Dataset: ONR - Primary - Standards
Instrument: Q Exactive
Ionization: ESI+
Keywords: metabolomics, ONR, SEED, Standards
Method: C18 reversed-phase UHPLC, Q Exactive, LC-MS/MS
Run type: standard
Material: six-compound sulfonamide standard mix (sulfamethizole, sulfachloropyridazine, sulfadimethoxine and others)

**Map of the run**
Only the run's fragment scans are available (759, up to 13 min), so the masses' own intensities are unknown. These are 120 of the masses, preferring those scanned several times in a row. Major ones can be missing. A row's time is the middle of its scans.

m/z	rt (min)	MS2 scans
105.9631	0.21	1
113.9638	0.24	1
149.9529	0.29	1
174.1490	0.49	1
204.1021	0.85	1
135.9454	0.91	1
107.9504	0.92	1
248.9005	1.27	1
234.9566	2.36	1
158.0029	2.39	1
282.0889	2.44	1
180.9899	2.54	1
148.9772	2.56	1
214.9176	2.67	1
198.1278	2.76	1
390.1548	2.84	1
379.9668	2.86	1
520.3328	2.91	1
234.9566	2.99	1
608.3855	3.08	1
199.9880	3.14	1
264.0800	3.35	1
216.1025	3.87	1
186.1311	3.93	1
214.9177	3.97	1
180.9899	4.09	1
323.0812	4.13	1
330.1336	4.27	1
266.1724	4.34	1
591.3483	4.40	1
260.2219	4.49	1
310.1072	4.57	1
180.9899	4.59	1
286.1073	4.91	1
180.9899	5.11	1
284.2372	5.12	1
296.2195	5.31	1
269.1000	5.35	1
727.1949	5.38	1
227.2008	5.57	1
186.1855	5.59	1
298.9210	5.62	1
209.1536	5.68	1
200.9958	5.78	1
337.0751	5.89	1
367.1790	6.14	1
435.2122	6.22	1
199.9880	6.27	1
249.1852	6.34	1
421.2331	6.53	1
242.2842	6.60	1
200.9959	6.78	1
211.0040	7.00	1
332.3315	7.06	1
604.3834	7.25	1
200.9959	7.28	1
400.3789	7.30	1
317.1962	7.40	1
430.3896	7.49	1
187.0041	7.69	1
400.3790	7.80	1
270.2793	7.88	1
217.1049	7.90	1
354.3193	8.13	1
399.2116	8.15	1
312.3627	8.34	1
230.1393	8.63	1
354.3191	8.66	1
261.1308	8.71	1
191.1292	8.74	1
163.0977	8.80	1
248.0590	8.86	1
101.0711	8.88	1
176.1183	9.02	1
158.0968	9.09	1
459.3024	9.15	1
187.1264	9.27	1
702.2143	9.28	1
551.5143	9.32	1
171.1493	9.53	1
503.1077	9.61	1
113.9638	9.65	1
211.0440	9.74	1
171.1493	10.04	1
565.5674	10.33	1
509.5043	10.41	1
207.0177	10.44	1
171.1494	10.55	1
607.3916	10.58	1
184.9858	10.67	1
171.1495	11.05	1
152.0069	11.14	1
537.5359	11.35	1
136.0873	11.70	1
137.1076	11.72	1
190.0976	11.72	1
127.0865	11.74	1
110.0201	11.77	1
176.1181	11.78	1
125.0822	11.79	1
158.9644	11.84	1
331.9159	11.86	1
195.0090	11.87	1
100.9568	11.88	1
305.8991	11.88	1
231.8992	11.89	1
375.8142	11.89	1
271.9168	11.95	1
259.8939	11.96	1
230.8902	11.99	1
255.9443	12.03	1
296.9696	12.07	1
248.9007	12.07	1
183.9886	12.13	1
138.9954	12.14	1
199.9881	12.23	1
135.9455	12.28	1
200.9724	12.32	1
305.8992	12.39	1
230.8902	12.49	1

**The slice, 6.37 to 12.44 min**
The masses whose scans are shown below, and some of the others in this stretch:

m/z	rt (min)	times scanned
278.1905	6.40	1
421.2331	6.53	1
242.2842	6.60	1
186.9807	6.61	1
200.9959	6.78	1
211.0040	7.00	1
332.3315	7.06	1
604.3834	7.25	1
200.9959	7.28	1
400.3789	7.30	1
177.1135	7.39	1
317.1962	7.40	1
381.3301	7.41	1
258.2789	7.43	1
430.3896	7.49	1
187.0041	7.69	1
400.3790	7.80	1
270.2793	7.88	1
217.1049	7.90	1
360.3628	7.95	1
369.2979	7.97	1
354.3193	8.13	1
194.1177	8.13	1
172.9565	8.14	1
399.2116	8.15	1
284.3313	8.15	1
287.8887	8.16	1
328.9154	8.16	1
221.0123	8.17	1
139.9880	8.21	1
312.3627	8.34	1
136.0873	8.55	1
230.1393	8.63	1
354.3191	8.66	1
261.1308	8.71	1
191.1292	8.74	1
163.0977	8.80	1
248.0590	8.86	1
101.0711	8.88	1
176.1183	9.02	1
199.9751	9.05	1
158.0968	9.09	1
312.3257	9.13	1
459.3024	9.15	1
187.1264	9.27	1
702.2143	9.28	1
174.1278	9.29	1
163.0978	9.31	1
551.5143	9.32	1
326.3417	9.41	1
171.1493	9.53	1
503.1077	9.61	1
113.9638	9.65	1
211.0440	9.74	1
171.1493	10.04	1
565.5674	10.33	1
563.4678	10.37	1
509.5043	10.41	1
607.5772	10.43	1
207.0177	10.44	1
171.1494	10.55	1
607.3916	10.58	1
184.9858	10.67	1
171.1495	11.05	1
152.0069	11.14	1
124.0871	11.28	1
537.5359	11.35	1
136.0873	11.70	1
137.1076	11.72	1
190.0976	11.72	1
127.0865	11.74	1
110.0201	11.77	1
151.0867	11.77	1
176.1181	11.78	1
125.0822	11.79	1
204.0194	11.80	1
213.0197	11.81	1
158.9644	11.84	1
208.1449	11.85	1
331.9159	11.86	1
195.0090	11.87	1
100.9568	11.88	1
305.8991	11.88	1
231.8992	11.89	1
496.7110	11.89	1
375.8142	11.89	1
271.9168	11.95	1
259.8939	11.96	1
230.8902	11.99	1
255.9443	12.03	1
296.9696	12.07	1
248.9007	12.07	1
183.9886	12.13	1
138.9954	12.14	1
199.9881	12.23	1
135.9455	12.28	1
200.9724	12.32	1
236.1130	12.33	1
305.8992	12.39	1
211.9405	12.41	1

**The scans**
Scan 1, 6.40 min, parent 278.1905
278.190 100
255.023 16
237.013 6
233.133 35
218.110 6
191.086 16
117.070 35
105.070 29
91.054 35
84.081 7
Ion formula C20H24N+; adduct and structure open.

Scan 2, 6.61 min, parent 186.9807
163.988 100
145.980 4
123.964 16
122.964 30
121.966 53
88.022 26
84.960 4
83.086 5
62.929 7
Likely inorganic or metal-containing ion.

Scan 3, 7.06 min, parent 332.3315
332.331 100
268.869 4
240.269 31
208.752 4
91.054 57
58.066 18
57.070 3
Ion formula C23H42N+; adduct and structure open. Class: Benzene and substituted derivatives.

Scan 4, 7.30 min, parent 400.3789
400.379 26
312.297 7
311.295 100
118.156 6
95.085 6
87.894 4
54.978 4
Tentatively 2-hydroxyethyl-dimethyl-(2-octadecanoyloxyethyl)azanium, CCCCCCCCCCCCCCCCCC(=O)OCC[N+](C)(C)CCO or a related isomer (C24H50NO3, [M]+).
Candidates for C24H50NO3 [M]+, with the chance of each:
  2-hydroxyethyl-dimethyl-(2-octadecanoyloxyethyl)azanium, CCCCCCCCCCCCCCCCCC(=O)OCC[N+](C)(C)CCO 35%
  none of these 65%

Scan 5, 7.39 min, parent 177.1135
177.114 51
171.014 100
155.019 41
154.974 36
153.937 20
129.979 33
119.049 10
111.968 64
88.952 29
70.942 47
Ion formula C9H13N4+; adduct and structure open. This ion alone may not settle the call. Much of the strong signal is not assigned to this ion.

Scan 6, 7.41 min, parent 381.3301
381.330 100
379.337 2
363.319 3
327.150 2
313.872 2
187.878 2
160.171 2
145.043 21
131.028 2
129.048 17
Losses from the precursor: H2O to 363.319.

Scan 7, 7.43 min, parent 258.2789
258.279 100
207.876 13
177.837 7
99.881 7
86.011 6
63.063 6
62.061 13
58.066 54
Ion formula C16H36NO+; adduct and structure open.

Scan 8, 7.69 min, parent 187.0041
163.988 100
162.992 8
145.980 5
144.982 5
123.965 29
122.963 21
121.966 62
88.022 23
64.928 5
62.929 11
Likely inorganic or metal-containing ion.

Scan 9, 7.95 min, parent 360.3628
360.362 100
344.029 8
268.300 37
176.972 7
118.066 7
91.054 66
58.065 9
Ion formula C25H46N+; adduct and structure open.

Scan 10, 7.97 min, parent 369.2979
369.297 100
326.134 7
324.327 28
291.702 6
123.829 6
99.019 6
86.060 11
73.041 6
No annotation.

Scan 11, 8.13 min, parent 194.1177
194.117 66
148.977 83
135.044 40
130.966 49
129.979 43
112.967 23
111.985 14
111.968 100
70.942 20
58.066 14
Losses from the precursor: C3H9N to 135.044. Ion C11H16NO2+, likely [M]+ of C11H16NO2; structure open. Much of the strong signal is not assigned to this ion.

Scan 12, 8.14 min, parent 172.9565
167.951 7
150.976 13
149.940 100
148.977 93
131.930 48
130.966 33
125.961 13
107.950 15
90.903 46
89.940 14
Likely inorganic or metal-containing ion.

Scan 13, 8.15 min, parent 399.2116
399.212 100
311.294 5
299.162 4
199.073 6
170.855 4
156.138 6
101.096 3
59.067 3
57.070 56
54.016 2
No confident match or formula.

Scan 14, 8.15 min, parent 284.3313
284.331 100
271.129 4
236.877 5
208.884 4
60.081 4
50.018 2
Ion formula C19H42N+; adduct and structure open.

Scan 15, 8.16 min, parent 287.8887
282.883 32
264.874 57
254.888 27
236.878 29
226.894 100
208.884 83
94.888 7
Likely inorganic or metal-containing ion.

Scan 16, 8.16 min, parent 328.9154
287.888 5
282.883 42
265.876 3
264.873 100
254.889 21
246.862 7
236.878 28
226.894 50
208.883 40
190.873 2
Likely inorganic or metal-containing ion.

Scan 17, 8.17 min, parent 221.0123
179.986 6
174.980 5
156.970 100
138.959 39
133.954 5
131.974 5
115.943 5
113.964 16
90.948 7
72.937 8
Likely inorganic or metal-containing ion.

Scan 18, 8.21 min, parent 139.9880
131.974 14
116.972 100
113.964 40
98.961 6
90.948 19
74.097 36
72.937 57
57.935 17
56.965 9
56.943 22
Likely inorganic or metal-containing ion.

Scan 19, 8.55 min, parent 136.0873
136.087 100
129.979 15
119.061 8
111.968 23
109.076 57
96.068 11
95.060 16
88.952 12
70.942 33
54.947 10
Losses from the precursor: NH3 to 119.061, HCN to 109.076. Ion formula C7H10N3+; adduct and structure open. This scan alone may not settle the call.

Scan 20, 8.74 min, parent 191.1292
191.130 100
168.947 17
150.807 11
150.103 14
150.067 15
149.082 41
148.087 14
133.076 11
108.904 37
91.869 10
Losses from the precursor: C3H6 to 149.082. Ion formula C10H15N4+; adduct and structure open. This scan alone may not settle the call.

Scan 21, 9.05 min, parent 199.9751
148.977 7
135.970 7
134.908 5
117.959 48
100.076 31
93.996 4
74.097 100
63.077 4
Likely inorganic or metal-containing ion.

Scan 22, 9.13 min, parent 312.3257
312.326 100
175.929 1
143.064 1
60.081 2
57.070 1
Ion formula C20H42NO+; adduct and structure open.

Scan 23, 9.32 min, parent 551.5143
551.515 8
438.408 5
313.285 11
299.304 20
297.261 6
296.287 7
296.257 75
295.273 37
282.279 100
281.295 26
Best ion formula, uncertain: C34H67N2O3+.

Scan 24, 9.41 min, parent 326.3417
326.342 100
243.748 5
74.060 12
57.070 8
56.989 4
Best ion formula, uncertain: C21H44NO+.

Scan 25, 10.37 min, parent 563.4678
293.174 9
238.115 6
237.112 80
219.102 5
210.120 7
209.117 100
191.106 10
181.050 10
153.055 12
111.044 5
Ion formula C35H63O5+; adduct and structure open.

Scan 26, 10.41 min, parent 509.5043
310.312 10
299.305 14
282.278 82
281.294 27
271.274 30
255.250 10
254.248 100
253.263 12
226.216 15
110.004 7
Ion C32H65N2O2+, likely [M+H]+ of C32H64N2O2; structure open.
Candidates for C32H64N2O2 [M+H]+, with the chance of each:
  N-[2-(tetradecanoylamino)ethyl]hexadecanamide, CCCCCCCCCCCCCCCC(=O)NCCNC(=O)CCCCCCCCCCCCC 50%
  none of these 50%

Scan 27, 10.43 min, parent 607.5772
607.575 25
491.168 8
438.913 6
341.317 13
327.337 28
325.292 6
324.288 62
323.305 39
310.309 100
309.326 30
Ion C38H75N2O3+, likely [M+H]+ of C38H74N2O3; structure open.

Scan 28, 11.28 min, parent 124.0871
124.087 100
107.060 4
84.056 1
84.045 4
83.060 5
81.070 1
Ion formula C6H10N3+; adduct and structure open.

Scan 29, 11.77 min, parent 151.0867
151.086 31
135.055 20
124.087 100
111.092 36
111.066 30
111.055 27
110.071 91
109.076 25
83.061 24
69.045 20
Losses from the precursor: C2H2O to 109.076. Ion formula C8H11N2O+; adduct and structure open.

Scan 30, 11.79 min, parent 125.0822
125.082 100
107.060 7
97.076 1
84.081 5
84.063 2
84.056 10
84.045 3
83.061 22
Ion formula C5H9N4+; adduct and structure open.

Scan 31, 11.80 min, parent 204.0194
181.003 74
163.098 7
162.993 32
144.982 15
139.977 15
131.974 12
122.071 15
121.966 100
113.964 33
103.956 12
Likely metal adduct ion.

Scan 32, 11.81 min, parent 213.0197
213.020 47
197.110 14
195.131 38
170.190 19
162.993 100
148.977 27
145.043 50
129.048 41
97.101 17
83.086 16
No annotation.

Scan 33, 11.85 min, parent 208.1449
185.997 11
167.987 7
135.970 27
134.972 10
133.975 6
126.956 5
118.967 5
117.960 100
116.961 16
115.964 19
Best ion formula, uncertain: C11H18N3O+. This scan alone may not settle the call. Much of the strong signal is not assigned to this ion.

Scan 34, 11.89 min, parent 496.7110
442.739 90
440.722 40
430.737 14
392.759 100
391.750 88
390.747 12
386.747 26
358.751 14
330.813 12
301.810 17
Likely inorganic or metal-containing ion.

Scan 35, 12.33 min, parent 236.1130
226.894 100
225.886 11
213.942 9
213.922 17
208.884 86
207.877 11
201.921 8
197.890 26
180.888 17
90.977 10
Likely inorganic or metal-containing ion.

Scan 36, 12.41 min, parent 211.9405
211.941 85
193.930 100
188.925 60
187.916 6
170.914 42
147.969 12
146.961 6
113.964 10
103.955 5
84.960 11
Likely inorganic or metal-containing ion.

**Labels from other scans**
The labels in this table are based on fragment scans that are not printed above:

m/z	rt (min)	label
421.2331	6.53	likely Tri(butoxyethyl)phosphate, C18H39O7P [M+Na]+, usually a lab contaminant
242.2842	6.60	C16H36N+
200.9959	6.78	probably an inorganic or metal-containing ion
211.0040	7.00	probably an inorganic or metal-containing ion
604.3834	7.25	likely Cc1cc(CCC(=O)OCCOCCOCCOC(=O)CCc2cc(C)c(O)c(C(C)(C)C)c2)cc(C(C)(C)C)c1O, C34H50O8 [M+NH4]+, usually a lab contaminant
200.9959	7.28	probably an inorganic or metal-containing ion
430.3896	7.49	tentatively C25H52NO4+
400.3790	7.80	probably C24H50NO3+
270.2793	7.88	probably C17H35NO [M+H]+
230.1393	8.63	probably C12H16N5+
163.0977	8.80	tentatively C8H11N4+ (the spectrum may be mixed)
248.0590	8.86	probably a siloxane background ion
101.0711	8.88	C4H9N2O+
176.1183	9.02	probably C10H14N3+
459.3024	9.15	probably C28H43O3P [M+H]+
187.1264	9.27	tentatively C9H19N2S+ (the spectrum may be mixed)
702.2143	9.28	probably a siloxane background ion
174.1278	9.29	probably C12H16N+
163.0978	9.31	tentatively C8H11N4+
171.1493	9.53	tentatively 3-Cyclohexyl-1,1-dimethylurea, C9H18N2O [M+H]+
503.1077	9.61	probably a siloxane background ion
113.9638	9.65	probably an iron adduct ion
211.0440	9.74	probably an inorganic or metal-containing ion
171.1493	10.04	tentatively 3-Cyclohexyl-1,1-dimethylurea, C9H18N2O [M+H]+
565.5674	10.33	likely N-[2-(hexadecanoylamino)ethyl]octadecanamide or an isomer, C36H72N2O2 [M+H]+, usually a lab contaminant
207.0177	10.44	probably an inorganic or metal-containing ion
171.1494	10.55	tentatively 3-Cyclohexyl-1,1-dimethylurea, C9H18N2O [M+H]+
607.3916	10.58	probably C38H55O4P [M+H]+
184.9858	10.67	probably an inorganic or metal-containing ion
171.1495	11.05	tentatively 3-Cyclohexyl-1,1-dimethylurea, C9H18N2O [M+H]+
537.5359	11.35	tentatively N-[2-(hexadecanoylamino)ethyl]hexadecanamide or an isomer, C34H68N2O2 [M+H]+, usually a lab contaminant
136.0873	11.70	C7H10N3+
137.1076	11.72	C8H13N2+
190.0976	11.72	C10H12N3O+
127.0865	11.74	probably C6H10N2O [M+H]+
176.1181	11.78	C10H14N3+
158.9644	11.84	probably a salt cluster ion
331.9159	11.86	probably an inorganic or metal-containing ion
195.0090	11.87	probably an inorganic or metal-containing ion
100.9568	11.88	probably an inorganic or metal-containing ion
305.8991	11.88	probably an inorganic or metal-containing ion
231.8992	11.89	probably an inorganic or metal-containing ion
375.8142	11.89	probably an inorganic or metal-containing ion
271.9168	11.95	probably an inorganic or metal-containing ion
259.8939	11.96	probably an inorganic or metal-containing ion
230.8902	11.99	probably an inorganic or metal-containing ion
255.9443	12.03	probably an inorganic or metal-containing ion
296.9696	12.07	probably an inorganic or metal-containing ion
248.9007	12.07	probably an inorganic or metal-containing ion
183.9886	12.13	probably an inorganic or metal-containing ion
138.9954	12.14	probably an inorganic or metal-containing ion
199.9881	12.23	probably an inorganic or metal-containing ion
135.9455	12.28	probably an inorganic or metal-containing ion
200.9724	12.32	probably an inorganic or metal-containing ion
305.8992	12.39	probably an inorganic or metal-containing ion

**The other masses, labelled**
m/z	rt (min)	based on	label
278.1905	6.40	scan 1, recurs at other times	C20H24N+ (perhaps background, or a peak's tail)
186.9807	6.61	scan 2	probably an inorganic or metal-containing ion
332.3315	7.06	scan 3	C23H42N+
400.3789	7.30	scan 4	tentatively 2-hydroxyethyl-dimethyl-(2-octadecanoyloxyethyl)azanium or an isomer, C24H50NO3 [M]+, usually a lab contaminant
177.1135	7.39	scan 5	probably C9H13N4+ (the spectrum may be mixed)
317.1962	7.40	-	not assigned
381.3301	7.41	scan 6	not assigned
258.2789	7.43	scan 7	C16H36NO+
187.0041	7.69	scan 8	probably an inorganic or metal-containing ion
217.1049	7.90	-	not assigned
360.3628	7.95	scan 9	C25H46N+
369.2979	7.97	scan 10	not assigned
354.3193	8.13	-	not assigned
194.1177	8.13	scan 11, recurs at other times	probably C11H16NO2 [M]+ (the spectrum may be mixed) (perhaps background, or a peak's tail)
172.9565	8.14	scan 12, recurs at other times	probably an inorganic or metal-containing ion (perhaps background, or a peak's tail)
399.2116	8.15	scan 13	not assigned
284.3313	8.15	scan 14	probably C19H42N+
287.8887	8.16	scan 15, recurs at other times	probably an inorganic or metal-containing ion (perhaps background, or a peak's tail)
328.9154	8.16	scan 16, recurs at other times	probably an inorganic or metal-containing ion (perhaps background, or a peak's tail)
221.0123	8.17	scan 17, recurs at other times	probably an inorganic or metal-containing ion (perhaps background, or a peak's tail)
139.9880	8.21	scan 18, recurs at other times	probably an inorganic or metal-containing ion (perhaps background, or a peak's tail)
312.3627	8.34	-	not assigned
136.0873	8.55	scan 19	probably C7H10N3+
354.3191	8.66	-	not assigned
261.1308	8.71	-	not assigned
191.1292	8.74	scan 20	probably C10H15N4+
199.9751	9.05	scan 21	probably an inorganic or metal-containing ion
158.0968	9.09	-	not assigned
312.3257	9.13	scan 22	C20H42NO+
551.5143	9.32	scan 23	tentatively C34H67N2O3+
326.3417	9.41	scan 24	tentatively C21H44NO+
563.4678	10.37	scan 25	C35H63O5+
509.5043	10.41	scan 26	probably C32H64N2O2 [M+H]+
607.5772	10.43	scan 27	probably C38H74N2O3 [M+H]+
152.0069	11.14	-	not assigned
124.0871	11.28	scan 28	C6H10N3+
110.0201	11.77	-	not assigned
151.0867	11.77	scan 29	probably C8H11N2O+
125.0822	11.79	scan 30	C5H9N4+
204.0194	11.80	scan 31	probably a metal adduct ion
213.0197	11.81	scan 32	not assigned
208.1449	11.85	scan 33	tentatively C11H18N3O+ (the spectrum may be mixed)
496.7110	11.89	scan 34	probably an inorganic or metal-containing ion
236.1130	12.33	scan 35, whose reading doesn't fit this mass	not assigned
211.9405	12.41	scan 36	probably an inorganic or metal-containing ion